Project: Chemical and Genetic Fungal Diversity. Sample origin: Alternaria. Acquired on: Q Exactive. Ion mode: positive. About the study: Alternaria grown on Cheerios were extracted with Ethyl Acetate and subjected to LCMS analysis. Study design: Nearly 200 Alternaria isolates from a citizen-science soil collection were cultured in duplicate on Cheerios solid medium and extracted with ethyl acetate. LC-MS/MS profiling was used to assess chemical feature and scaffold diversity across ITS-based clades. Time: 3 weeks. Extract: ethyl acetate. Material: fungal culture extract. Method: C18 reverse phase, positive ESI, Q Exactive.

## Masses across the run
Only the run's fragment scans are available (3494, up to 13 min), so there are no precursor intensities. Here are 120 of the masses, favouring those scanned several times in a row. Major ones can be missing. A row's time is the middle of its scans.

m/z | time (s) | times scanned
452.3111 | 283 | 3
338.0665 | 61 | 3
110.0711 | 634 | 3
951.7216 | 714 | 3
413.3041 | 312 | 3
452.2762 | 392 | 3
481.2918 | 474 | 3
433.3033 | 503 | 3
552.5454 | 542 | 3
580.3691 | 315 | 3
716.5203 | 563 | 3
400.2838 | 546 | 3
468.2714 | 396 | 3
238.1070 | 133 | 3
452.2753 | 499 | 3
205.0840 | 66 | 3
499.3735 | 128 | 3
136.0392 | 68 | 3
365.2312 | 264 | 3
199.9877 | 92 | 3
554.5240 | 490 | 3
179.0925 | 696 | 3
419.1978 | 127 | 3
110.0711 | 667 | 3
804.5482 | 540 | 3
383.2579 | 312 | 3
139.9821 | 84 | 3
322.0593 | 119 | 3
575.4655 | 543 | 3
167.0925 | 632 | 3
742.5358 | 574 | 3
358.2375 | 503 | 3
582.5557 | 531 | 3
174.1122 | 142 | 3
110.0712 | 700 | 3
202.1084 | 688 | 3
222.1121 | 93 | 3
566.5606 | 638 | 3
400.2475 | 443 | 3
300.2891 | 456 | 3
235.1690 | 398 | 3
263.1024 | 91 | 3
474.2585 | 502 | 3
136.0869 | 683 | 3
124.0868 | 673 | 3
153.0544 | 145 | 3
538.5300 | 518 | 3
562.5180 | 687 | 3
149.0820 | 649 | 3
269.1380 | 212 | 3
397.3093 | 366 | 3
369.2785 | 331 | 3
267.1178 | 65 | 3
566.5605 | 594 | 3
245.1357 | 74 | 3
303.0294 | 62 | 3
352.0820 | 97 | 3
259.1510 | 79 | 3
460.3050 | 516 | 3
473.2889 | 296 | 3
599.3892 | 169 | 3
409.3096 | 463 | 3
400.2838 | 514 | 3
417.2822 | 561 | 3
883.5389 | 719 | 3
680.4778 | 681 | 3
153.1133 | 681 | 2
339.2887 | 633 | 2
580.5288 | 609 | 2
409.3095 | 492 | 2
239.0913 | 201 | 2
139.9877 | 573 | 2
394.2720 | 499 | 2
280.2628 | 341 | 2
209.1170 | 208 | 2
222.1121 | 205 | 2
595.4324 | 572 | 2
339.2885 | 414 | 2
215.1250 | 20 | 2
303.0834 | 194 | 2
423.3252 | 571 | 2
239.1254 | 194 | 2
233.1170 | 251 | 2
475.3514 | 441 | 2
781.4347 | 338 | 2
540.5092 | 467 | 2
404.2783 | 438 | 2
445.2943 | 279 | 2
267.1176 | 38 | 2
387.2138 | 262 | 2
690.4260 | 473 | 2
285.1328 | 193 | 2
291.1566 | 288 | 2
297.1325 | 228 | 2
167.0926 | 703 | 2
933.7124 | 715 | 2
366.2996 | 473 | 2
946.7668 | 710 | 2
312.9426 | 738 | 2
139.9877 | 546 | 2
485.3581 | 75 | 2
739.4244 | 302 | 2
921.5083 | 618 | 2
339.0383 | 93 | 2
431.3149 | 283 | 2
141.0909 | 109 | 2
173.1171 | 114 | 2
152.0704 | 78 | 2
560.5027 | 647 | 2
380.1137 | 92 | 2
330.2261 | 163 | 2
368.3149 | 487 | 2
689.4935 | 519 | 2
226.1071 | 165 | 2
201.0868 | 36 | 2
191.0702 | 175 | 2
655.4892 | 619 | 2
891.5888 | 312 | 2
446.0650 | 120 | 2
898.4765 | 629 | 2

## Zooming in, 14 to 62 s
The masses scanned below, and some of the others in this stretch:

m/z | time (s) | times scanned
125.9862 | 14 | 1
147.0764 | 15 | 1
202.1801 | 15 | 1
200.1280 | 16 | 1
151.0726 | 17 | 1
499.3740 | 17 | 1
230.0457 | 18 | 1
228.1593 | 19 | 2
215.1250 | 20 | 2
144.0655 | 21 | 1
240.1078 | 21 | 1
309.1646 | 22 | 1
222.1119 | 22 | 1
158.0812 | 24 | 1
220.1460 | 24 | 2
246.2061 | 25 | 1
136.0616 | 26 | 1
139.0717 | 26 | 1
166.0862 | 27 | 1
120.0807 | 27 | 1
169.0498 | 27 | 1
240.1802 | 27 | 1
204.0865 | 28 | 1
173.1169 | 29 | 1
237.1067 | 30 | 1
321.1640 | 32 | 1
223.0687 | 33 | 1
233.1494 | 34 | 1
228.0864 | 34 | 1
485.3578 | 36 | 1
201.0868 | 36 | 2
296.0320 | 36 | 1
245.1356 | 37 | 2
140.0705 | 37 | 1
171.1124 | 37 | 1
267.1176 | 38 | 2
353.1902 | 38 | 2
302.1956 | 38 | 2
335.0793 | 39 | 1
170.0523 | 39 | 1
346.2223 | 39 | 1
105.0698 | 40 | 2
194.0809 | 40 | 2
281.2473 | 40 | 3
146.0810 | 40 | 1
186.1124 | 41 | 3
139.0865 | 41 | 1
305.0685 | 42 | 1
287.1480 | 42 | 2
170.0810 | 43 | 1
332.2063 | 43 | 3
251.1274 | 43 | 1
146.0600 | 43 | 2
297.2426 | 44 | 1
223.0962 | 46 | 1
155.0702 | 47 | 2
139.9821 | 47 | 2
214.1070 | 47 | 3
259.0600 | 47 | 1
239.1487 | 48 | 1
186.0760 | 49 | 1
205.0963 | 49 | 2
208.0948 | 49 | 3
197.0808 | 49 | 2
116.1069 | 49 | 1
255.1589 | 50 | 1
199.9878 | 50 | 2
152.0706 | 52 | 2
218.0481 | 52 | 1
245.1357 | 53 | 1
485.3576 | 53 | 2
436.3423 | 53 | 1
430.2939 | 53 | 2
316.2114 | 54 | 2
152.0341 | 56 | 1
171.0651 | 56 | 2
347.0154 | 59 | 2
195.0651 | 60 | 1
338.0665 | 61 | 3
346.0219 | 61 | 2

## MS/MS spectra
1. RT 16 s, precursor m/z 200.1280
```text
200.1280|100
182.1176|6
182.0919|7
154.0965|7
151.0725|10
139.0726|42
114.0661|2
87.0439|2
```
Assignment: Best ion formula, uncertain: C10H18NO3+.

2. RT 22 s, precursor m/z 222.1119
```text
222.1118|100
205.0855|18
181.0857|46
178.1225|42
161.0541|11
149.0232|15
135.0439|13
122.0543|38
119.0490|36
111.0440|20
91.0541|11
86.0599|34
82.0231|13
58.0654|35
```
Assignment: Ion formula C12H16NO3+; adduct and structure open. Estimated probability 0.99.
Assigned peaks:
  58.0654: C3H8N+
  86.0599: C4H8NO+
  91.0541: C7H7+
  111.0440: C6H7O2+
  119.0490: C8H7O+
  135.0439: C8H7O2+ loss of C4H9NO
  149.0232: C8H5O3+ loss of C4H11N
  178.1225: C11H16NO+ loss of CO2
  181.0857: C10H13O3+ loss of C2H3N
  205.0855: C12H13O3+ loss of NH3
  222.1118: precursor

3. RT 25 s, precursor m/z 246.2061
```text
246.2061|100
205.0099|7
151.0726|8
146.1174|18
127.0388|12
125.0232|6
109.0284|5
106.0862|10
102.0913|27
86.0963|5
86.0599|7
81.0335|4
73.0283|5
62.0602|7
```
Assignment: Ion formula C13H28NO3+; adduct and structure open. Estimated probability 0.93.
Assigned peaks:
  62.0602: C2H8NO+
  73.0283: C3H5O2+
  81.0335: C5H5O+
  86.0599: C4H8NO+
  86.0963: C5H12N+
  102.0913: C5H12NO+
  106.0862: C4H12NO2+
  146.1174: C7H16NO2+
  246.2061: precursor

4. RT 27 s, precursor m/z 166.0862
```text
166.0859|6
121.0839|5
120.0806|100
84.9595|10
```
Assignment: Ion formula C9H12NO2+; adduct and structure open. Estimated probability 1.00.
Assigned peaks:
  120.0806: C8H10N+ loss of CH2O2
  166.0859: precursor

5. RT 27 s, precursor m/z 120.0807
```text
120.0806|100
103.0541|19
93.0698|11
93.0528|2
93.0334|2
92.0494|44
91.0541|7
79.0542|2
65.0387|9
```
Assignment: Ion formula C8H10N+; adduct and structure open. Estimated probability 1.00.
Assigned peaks:
  65.0387: C5H5+ loss of C3H5N
  79.0542: C6H7+ loss of C2H3N
  91.0541: C7H7+ loss of CH3N
  92.0494: C6H6N+ loss of C2H4
  93.0698: C7H9+ loss of HCN
  103.0541: C8H7+ loss of NH3
  120.0806: precursor

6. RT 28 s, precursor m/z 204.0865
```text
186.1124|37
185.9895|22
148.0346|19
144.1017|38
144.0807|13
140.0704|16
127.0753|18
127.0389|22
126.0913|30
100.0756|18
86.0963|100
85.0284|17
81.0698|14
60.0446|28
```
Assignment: Ion formula C8H14NO5+; adduct and structure open. Estimated probability 0.99.
Assigned peaks:
  60.0446: C2H6NO+
  81.0698: C6H9+
  85.0284: C4H5O2+
  86.0963: C5H12N+
  100.0756: C5H10NO+
  126.0913: C7H12NO+ loss of CH2O4
  127.0389: C6H7O3+ loss of C2H7NO2
  127.0753: C7H11O2+ loss of CH3NO3
  140.0704: C7H10NO2+ loss of CH2O2 + H2O

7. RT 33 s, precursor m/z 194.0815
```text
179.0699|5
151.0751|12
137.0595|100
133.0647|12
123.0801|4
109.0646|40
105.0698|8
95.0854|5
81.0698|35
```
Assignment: Ion formula C10H12NO3+; adduct and structure open. Estimated probability 0.96.
Assigned peaks:
  81.0698: C6H9+
  95.0854: C7H11+ loss of C3HNO3
  105.0698: C8H9+ loss of C2H3NO3
  109.0646: C7H9O+ loss of C3H3NO2
  123.0801: C8H11O+ loss of C2HNO2
  133.0647: C9H9O+ loss of CH3NO2
  137.0595: C8H9O2+ loss of C2H3NO
  151.0751: C9H11O2+ loss of HNCO

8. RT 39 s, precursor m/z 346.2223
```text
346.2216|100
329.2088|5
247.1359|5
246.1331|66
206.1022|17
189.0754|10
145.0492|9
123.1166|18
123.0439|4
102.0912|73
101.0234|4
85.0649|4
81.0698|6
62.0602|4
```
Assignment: C17H32NO6+; most likely C17H31NO6 as [M+H]+. No structure assigned. Estimated probability 0.99.
Assigned peaks:
  62.0602: C2H8NO+
  81.0698: C6H9+
  85.0649: C5H9O+
  101.0234: C4H5O3+
  102.0912: C5H12NO+
  123.0439: C7H7O2+
  123.1166: C9H15+
  145.0492: C6H9O4+
  189.0754: C8H13O5+
  206.1022: C8H16NO5+
  246.1331: C11H20NO5+
  346.2216: precursor
Ranked candidates for C17H31NO6 [M+H]+:
  CC1(C)CC(O)CC(C)(C)N1CCOC(=O)CCC(=O)OCCO (in silico): 16%
  COC(=O)CC(OCCN1C(C)(C)CC(O)CC1(C)C)C(=O)OC: 3%
  other: 81%

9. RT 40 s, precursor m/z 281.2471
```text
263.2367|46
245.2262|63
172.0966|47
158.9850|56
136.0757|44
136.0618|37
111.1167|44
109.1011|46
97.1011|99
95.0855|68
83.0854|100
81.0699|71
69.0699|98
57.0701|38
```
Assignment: Ion formula C18H33O2+; adduct and structure open. Estimated probability 1.00. Likely class: Fatty Acyls.
Assigned peaks:
  57.0701: C4H9+
  69.0699: C5H9+
  81.0699: C6H9+
  83.0854: C6H11+
  95.0855: C7H11+
  97.1011: C7H13+
  109.1011: C8H13+
  111.1167: C8H15+
  245.2262: C18H29+ loss of 2 H2O
  263.2367: C18H31O+ loss of H2O

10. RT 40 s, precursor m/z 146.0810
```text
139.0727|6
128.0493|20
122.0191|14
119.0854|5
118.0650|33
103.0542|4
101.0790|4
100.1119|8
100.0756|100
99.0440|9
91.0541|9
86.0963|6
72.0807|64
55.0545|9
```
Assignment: C6H12NO3+; most likely C6H11NO3 as [M+H]+. No structure assigned. Estimated probability 0.97.
Assigned peaks:
  55.0545: C4H7+ loss of C2H5NO3
  72.0807: C4H10N+ loss of C2H2O3
  99.0440: C5H7O2+ loss of CH5NO
  100.0756: C5H10NO+ loss of CH2O2
Ranked candidates for C6H11NO3 [M+H]+:
  2-formamido-3-methylbutanoic acid, CC(C)C(NC=O)C(=O)O: 48%
  other: 52%

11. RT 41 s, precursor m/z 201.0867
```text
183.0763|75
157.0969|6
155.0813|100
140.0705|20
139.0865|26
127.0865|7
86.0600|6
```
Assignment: C8H13N2O4+; most likely C8H12N2O4 as [M+H]+. No structure assigned. Estimated probability 0.76.
Assigned peaks:
  86.0600: C4H8NO+
  127.0865: C6H11N2O+ loss of C2H2O3
  139.0865: C7H11N2O+ loss of CH2O3
  140.0705: C7H10NO2+ loss of CH3NO2
  155.0813: C7H11N2O2+ loss of CH2O2
  157.0969: C7H13N2O2+ loss of CO2
  183.0763: C8H11N2O3+ loss of H2O

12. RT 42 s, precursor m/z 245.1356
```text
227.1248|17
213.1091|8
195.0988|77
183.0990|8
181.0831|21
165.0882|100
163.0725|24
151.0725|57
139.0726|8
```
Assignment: Best ion formula, uncertain: C8H17N6O3+. Estimated probability 0.70.
Assigned peaks:
  163.0725: C6H7N6+
  165.0882: C6H9N6+
  181.0831: C6H9N6O+
  183.0990: C6H11N6O+ loss of C2H6O2
  195.0988: C7H11N6O+
  213.1091: C7H13N6O2+ loss of CH4O
  227.1248: C8H15N6O2+ loss of H2O

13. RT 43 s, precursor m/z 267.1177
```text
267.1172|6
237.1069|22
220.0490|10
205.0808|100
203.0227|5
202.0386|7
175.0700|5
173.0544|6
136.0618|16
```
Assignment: C8H16N6NaO3+; most likely C8H16N6O3 as [M+Na]+. No structure assigned. Estimated probability 0.77.
Assigned peaks:
  136.0618: C5H6N5+
  205.0808: C6H10N6NaO+ loss of C2H6O2
  237.1069: C7H14N6NaO2+ loss of CH2O
  267.1172: precursor
Ranked candidates for C8H16N6O3 [M+Na]+:
  COCN(COC)c1nc(N)nc(NCO)n1: 47%
  COCNc1nc(NCO)nc(NCOC)n1: 10%
  COCNc1nc(N)nc(N(CO)COC)n1: 5%
  other: 38%

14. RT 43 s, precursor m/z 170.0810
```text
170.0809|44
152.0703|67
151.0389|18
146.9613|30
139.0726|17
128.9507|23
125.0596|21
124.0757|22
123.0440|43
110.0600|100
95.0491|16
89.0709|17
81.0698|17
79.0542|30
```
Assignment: Ion formula C8H12NO3+; adduct and structure open. Estimated probability 0.99.
Assigned peaks:
  79.0542: C6H7+ loss of C2H5NO3
  81.0698: C6H9+ loss of C2H3NO3
  95.0491: C6H7O+ loss of C2H5NO2
  110.0600: C6H8NO+ loss of C2H4O2
  123.0440: C7H7O2+ loss of CH5NO
  124.0757: C7H10NO+ loss of CH2O2
  125.0596: C7H9O2+ loss of CH3NO
  152.0703: C8H10NO2+ loss of H2O
  170.0809: precursor

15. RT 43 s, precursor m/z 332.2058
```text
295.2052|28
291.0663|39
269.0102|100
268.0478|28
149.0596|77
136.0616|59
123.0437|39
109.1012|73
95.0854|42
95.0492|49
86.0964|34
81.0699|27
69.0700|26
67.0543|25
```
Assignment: Best ion formula, uncertain: C16H30NO6+. A better scan would help confirm this. Estimated probability 0.77.
Assigned peaks:
  67.0543: C5H7+
  69.0700: C5H9+
  81.0699: C6H9+
  95.0492: C6H7O+
  95.0854: C7H11+
  109.1012: C8H13+
  123.0437: C7H7O2+
  149.0596: C9H9O2+

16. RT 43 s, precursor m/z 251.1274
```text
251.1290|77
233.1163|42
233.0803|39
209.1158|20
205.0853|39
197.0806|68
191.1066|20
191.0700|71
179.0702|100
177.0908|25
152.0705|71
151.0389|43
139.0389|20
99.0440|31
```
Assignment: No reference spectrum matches. No formula scored well. Precursor loses H2O to 233.1163, C2H2O to 209.1158, C2H6O to 205.0853, C2H4O2 to 191.1066. Small ions: 139.0389 C7H7O3+, 99.0440 C5H7O2+.

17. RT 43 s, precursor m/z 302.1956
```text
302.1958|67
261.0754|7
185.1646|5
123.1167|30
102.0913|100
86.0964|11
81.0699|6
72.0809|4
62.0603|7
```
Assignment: Tentatively CC1(C)CC(OC(=O)CCC(=O)O)CC(C)(C)N1CCO (C15H27NO5, [M+H]+). Estimated probability 0.63.
Assigned peaks:
  62.0603: C2H8NO+
  72.0809: C4H10N+
  81.0699: C6H9+
  86.0964: C5H12N+
  102.0913: C5H12NO+
  123.1167: C9H15+
  302.1958: precursor
Ranked candidates for C15H27NO5 [M+H]+:
  CC1(C)CC(OC(=O)CCC(=O)O)CC(C)(C)N1CCO: 63%
  CC1(C)CC(O)CC(C)(C)N1CCOC(=O)CCC(=O)O: 5%
  CCON1C(C)(C)CC(OC(=O)CCC(=O)O)CC1(C)C: 4%
  CC(O)N1C(C)(C)CC(OC(=O)CCC(=O)O)CC1(C)C: 3%
  other: 25%

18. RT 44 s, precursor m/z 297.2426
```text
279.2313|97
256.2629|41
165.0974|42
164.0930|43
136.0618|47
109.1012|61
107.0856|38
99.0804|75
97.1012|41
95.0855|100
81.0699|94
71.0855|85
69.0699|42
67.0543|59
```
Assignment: Ion formula C18H33O3+; adduct and structure open. Estimated probability 1.00.
Assigned peaks:
  67.0543: C5H7+
  69.0699: C5H9+
  71.0855: C5H11+
  81.0699: C6H9+
  95.0855: C7H11+
  97.1012: C7H13+
  99.0804: C6H11O+
  107.0856: C8H11+
  109.1012: C8H13+
  279.2313: C18H31O2+ loss of H2O

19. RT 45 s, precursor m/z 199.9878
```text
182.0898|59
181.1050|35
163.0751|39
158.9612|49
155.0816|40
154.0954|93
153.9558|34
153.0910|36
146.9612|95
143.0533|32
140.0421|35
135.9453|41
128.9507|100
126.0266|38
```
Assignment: Reads as iron adduct ion (FeC5H8N2O3+). A better scan would help confirm this. Estimated probability 0.92.

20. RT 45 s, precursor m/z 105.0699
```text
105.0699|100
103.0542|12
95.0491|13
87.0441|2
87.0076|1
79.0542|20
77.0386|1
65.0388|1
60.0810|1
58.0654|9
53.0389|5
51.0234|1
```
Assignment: Ion formula C8H9+; adduct and structure open. Possibly formed in the source.

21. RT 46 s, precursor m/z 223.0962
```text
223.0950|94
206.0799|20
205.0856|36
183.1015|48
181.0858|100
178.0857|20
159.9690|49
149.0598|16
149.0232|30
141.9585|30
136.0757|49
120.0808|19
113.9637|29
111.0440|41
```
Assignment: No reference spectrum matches. No formula scored well. Precursor loses H2O to 205.0856, C2H2O to 181.0858. Small ions: 120.0808 C8H10N+, 111.0440 C6H7O2+.

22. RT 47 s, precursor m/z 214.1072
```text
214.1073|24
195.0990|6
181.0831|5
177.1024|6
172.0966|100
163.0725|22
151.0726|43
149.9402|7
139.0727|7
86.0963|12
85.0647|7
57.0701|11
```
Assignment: C10H16NO4+; most likely C10H15NO4 as [M+H]+. No structure assigned. Estimated probability 0.85.
Assigned peaks:
  57.0701: C4H9+
  85.0647: C5H9O+
  86.0963: C5H12N+
  172.0966: C8H14NO3+ loss of C2H2O
  214.1073: precursor

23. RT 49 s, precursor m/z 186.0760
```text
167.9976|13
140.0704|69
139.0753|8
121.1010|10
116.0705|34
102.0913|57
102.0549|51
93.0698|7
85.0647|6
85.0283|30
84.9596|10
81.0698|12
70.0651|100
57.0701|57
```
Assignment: Ion formula C8H12NO4+; adduct and structure open. Estimated probability 1.00.
Assigned peaks:
  57.0701: C4H9+
  70.0651: C4H8N+
  81.0698: C6H9+
  85.0283: C4H5O2+
  85.0647: C5H9O+
  93.0698: C7H9+ loss of CH3NO4
  102.0549: C4H8NO2+ loss of C4H4O2
  102.0913: C5H12NO+ loss of C3O3
  116.0705: C5H10NO2+ loss of C3H2O2
  140.0704: C7H10NO2+ loss of CH2O2

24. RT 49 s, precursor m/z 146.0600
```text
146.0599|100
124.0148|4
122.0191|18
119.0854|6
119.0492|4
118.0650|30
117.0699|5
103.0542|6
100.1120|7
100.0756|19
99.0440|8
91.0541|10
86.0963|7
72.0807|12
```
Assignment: Best ion formula, uncertain: C9H8NO+.

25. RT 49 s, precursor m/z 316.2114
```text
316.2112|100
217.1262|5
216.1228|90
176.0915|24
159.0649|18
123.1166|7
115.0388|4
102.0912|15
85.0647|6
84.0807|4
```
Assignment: Tentatively COC(=O)CCC(=O)OCCN1C(C)(C)CC(O)CC1(C)C (C16H29NO5, [M+H]+). Estimated probability 0.66.
Assigned peaks:
  84.0807: C5H10N+
  85.0647: C5H9O+
  102.0912: C5H12NO+
  115.0388: C5H7O3+
  123.1166: C9H15+
  159.0649: C7H11O4+
  176.0915: C7H14NO4+
  216.1228: C10H18NO4+
  316.2112: precursor
Ranked candidates for C16H29NO5 [M+H]+:
  COC(=O)CCC(=O)OCCN1C(C)(C)CC(O)CC1(C)C: 66%
  C=C(CC(=O)OC)OOCCN1C(C)(C)CC(O)CC1(C)C: 6%
  COC(=O)CCC(=O)OCCN1C(C)(C)CCC(O)C1(C)C: 3%
  other: 25%

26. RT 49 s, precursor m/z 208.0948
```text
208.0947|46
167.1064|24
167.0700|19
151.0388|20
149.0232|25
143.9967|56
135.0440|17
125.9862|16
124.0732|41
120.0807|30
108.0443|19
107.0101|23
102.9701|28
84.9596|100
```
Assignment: Best ion formula, uncertain: C9H15NNaO3+. This spectrum alone may not be enough to confirm it.

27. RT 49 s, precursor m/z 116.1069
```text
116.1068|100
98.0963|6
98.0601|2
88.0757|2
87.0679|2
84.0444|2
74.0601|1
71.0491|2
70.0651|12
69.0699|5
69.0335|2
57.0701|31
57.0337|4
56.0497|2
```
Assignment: Ion formula C6H14NO+; adduct and structure open. Estimated probability 1.00.
Assigned peaks:
  56.0497: C3H6N+ loss of C3H8O
  57.0337: C3H5O+ loss of C3H9N
  57.0701: C4H9+ loss of C2H5NO
  69.0699: C5H9+ loss of CH5NO
  70.0651: C4H8N+ loss of C2H6O
  71.0491: C4H7O+ loss of C2H7N
  74.0601: C3H8NO+ loss of C3H6
  88.0757: C4H10NO+ loss of C2H4
  98.0963: C6H12N+ loss of H2O
  116.1068: precursor

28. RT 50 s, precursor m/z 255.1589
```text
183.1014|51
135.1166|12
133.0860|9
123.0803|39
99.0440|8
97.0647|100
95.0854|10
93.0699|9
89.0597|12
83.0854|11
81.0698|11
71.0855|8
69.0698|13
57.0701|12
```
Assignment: C14H23O4+; most likely C14H22O4 as [M+H]+. No structure assigned. Estimated probability 0.78.
Assigned peaks:
  57.0701: C4H9+
  69.0698: C5H9+
  71.0855: C5H11+
  81.0698: C6H9+
  83.0854: C6H11+
  93.0699: C7H9+
  95.0854: C7H11+
  97.0647: C6H9O+
  99.0440: C5H7O2+
  123.0803: C8H11O+
  135.1166: C10H15+
  183.1014: C10H15O3+ loss of C4H8O

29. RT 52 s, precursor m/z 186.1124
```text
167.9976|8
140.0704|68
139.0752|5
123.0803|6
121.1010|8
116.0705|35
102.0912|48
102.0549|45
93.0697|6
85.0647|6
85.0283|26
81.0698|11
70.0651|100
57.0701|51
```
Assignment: C9H16NO3+; most likely C9H15NO3 as [M+H]+. No structure assigned. Estimated probability 0.87.
Assigned peaks:
  57.0701: C4H9+
  70.0651: C4H8N+
  81.0698: C6H9+
  85.0283: C4H5O2+
  85.0647: C5H9O+
  93.0697: C7H9+ loss of C2H7NO3
  102.0549: C4H8NO2+ loss of C5H8O
  102.0912: C5H12NO+ loss of C4H4O2
  116.0705: C5H10NO2+ loss of C4H6O
  123.0803: C8H11O+ loss of CH5NO2
  139.0752: C8H11O2+ loss of CH5NO
  140.0704: C7H10NO2+ loss of C2H6O

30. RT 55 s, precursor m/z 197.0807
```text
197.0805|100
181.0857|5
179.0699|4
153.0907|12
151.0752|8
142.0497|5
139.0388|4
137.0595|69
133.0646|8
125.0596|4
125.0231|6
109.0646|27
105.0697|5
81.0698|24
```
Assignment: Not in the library, but it fragments like Terrein (CCCC1CC(=O)C(=O)C1=O) offset by +42.0106 = +C2H2O. Formula C10H12O4, [M+H]+. The formula is firmer than the structure.
Assigned peaks:
  81.0698: C6H9+
  109.0646: C7H9O+ loss of C3H4O3
  133.0646: C9H9O+ loss of CH2O2 + H2O
  137.0595: C8H9O2+ loss of C2H4O2
  151.0752: C9H11O2+ loss of CH2O2
  179.0699: C10H11O3+ loss of H2O
  197.0805: precursor

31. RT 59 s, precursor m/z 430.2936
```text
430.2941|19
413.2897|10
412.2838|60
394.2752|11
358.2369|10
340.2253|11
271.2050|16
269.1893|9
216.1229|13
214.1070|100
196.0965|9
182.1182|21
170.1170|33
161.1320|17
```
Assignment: [M+H]+ of C26H39NO4; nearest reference CCC(C)c1c(O)c(C(=O)C2C3C(C)CC(C)CC3C=CC2C2(C)OC2C)c(O)n1C, or a close isomer.
Assigned peaks:
  161.1320: C12H17+
  170.1170: C9H16NO2+
  182.1182: C10H16NO2+
  196.0965: C10H14NO3+
  214.1070: C10H16NO4+
  358.2369: C22H32NO3+ loss of C4H8O
  412.2838: C26H38NO3+ loss of H2O
  430.2941: precursor

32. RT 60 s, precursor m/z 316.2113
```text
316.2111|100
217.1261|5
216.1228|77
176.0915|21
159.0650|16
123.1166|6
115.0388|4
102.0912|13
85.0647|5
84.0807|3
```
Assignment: Tentatively COC(=O)CCC(=O)OCCN1C(C)(C)CC(O)CC1(C)C (C16H29NO5, [M+H]+). Estimated probability 0.66.
Assigned peaks:
  84.0807: C5H10N+
  85.0647: C5H9O+
  102.0912: C5H12NO+
  115.0388: C5H7O3+
  123.1166: C9H15+
  159.0650: C7H11O4+
  176.0915: C7H14NO4+
  216.1228: C10H18NO4+
  316.2111: precursor
Ranked candidates for C16H29NO5 [M+H]+:
  COC(=O)CCC(=O)OCCN1C(C)(C)CC(O)CC1(C)C: 66%
  C=C(CC(=O)OC)OOCCN1C(C)(C)CC(O)CC1(C)C: 6%
  COC(=O)CCC(=O)OCCN1C(C)(C)CCC(O)C1(C)C: 3%
  other: 25%

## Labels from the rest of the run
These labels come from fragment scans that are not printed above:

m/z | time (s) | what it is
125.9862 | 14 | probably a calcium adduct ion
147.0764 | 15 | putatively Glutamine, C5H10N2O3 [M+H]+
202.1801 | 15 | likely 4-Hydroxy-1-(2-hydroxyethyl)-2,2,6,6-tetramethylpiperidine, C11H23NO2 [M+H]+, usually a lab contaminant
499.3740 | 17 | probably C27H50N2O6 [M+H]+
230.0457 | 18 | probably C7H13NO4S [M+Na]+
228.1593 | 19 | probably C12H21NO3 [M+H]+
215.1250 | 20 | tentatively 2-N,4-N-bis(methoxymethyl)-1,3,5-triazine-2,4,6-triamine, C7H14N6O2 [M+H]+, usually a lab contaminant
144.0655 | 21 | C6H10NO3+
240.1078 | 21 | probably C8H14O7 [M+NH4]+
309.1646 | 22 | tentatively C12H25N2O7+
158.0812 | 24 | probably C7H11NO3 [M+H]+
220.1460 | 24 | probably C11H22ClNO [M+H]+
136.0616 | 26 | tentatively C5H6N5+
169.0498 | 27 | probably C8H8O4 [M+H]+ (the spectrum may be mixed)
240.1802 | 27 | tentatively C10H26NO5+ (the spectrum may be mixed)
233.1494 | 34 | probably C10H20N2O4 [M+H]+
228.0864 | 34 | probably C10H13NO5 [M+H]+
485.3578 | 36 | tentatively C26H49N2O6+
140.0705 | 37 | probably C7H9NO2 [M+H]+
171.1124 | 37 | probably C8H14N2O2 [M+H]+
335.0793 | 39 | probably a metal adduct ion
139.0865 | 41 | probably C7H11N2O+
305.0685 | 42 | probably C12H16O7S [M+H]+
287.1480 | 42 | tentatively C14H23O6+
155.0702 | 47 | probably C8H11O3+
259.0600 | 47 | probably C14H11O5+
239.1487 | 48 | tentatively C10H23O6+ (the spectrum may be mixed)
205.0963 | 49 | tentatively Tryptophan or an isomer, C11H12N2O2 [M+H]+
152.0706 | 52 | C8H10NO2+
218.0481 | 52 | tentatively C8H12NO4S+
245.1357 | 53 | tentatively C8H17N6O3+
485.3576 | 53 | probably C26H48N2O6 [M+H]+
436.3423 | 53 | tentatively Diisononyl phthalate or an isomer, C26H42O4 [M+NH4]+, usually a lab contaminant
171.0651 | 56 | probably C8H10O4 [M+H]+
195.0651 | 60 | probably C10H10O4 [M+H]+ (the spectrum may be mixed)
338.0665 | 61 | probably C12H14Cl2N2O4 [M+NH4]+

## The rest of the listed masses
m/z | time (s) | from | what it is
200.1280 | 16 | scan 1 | tentatively C10H18NO3+
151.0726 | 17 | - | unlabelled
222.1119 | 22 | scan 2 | C12H16NO3+
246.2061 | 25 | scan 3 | C13H28NO3+
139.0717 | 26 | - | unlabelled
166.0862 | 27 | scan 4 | C9H12NO2+
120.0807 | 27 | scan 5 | C8H10N+
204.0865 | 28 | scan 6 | C8H14NO5+
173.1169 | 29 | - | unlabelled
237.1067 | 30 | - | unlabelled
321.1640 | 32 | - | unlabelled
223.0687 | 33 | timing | probably [M+Na]+ of the molecule that gives 201.0868 (C8H12N2O4)
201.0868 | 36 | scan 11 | probably C8H12N2O4 [M+H]+
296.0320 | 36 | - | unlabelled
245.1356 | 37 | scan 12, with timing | probably [M+H]+ of the molecule that gives 267.1176 (C8H16N6O3)
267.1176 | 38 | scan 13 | probably C8H16N6O3 [M+Na]+
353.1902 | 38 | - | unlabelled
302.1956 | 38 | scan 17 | tentatively CC1(C)CC(OC(=O)CCC(=O)O)CC(C)(C)N1CCO, C15H27NO5 [M+H]+, usually a lab contaminant
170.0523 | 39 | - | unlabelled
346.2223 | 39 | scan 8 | probably C17H31NO6 [M+H]+
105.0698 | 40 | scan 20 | probably C8H9+
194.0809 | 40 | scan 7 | C10H12NO3+
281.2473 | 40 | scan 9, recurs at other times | C18H33O2+ (perhaps background, or a peak's tail)
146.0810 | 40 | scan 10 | probably C6H11NO3 [M+H]+
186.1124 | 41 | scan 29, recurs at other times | probably C9H15NO3 [M+H]+ (perhaps background, or a peak's tail)
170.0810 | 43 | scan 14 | C8H12NO3+
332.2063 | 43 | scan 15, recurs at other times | tentatively C16H30NO6+ (perhaps background, or a peak's tail)
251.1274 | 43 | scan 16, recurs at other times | unlabelled (perhaps background, or a peak's tail)
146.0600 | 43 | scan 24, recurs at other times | tentatively C9H8NO+ (perhaps background, or a peak's tail)
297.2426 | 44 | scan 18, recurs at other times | C18H33O3+ (perhaps background, or a peak's tail)
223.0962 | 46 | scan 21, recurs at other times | unlabelled (perhaps background, or a peak's tail)
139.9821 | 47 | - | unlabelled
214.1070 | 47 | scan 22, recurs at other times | probably C10H15NO4 [M+H]+ (perhaps background, or a peak's tail)
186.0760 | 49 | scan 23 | C8H12NO4+
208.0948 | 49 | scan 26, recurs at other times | tentatively C9H15NNaO3+ (perhaps background, or a peak's tail)
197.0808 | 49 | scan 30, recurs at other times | probably C10H12O4 [M+H]+ (perhaps background, or a peak's tail)
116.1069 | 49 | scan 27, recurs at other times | C6H14NO+ (perhaps background, or a peak's tail)
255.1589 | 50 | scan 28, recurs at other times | probably C14H22O4 [M+H]+ (perhaps background, or a peak's tail)
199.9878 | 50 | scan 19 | probably an iron adduct ion
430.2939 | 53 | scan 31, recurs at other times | tentatively CCC(C)c1c(O)c(C(=O)C2C3C(C)CC(C)CC3C=CC2C2(C)OC2C)c(O)n1C or an isomer, C26H39NO4 [M+H]+ (perhaps background, or a peak's tail)
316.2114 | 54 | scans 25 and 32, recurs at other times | tentatively COC(=O)CCC(=O)OCCN1C(C)(C)CC(O)CC1(C)C, C16H29NO5 [M+H]+, usually a lab contaminant (perhaps background, or a peak's tail)
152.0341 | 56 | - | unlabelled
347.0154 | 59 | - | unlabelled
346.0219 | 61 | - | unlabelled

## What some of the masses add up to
- At 36 s, 2 masses probably come from one molecule, C8H12N2O4: 201.0868 [M+H]+ and 223.0687 [M+Na]+.
- At 38 s, 2 masses probably come from one molecule, C8H16N6O3: 267.1176 [M+Na]+ and 245.1356 [M+H]+.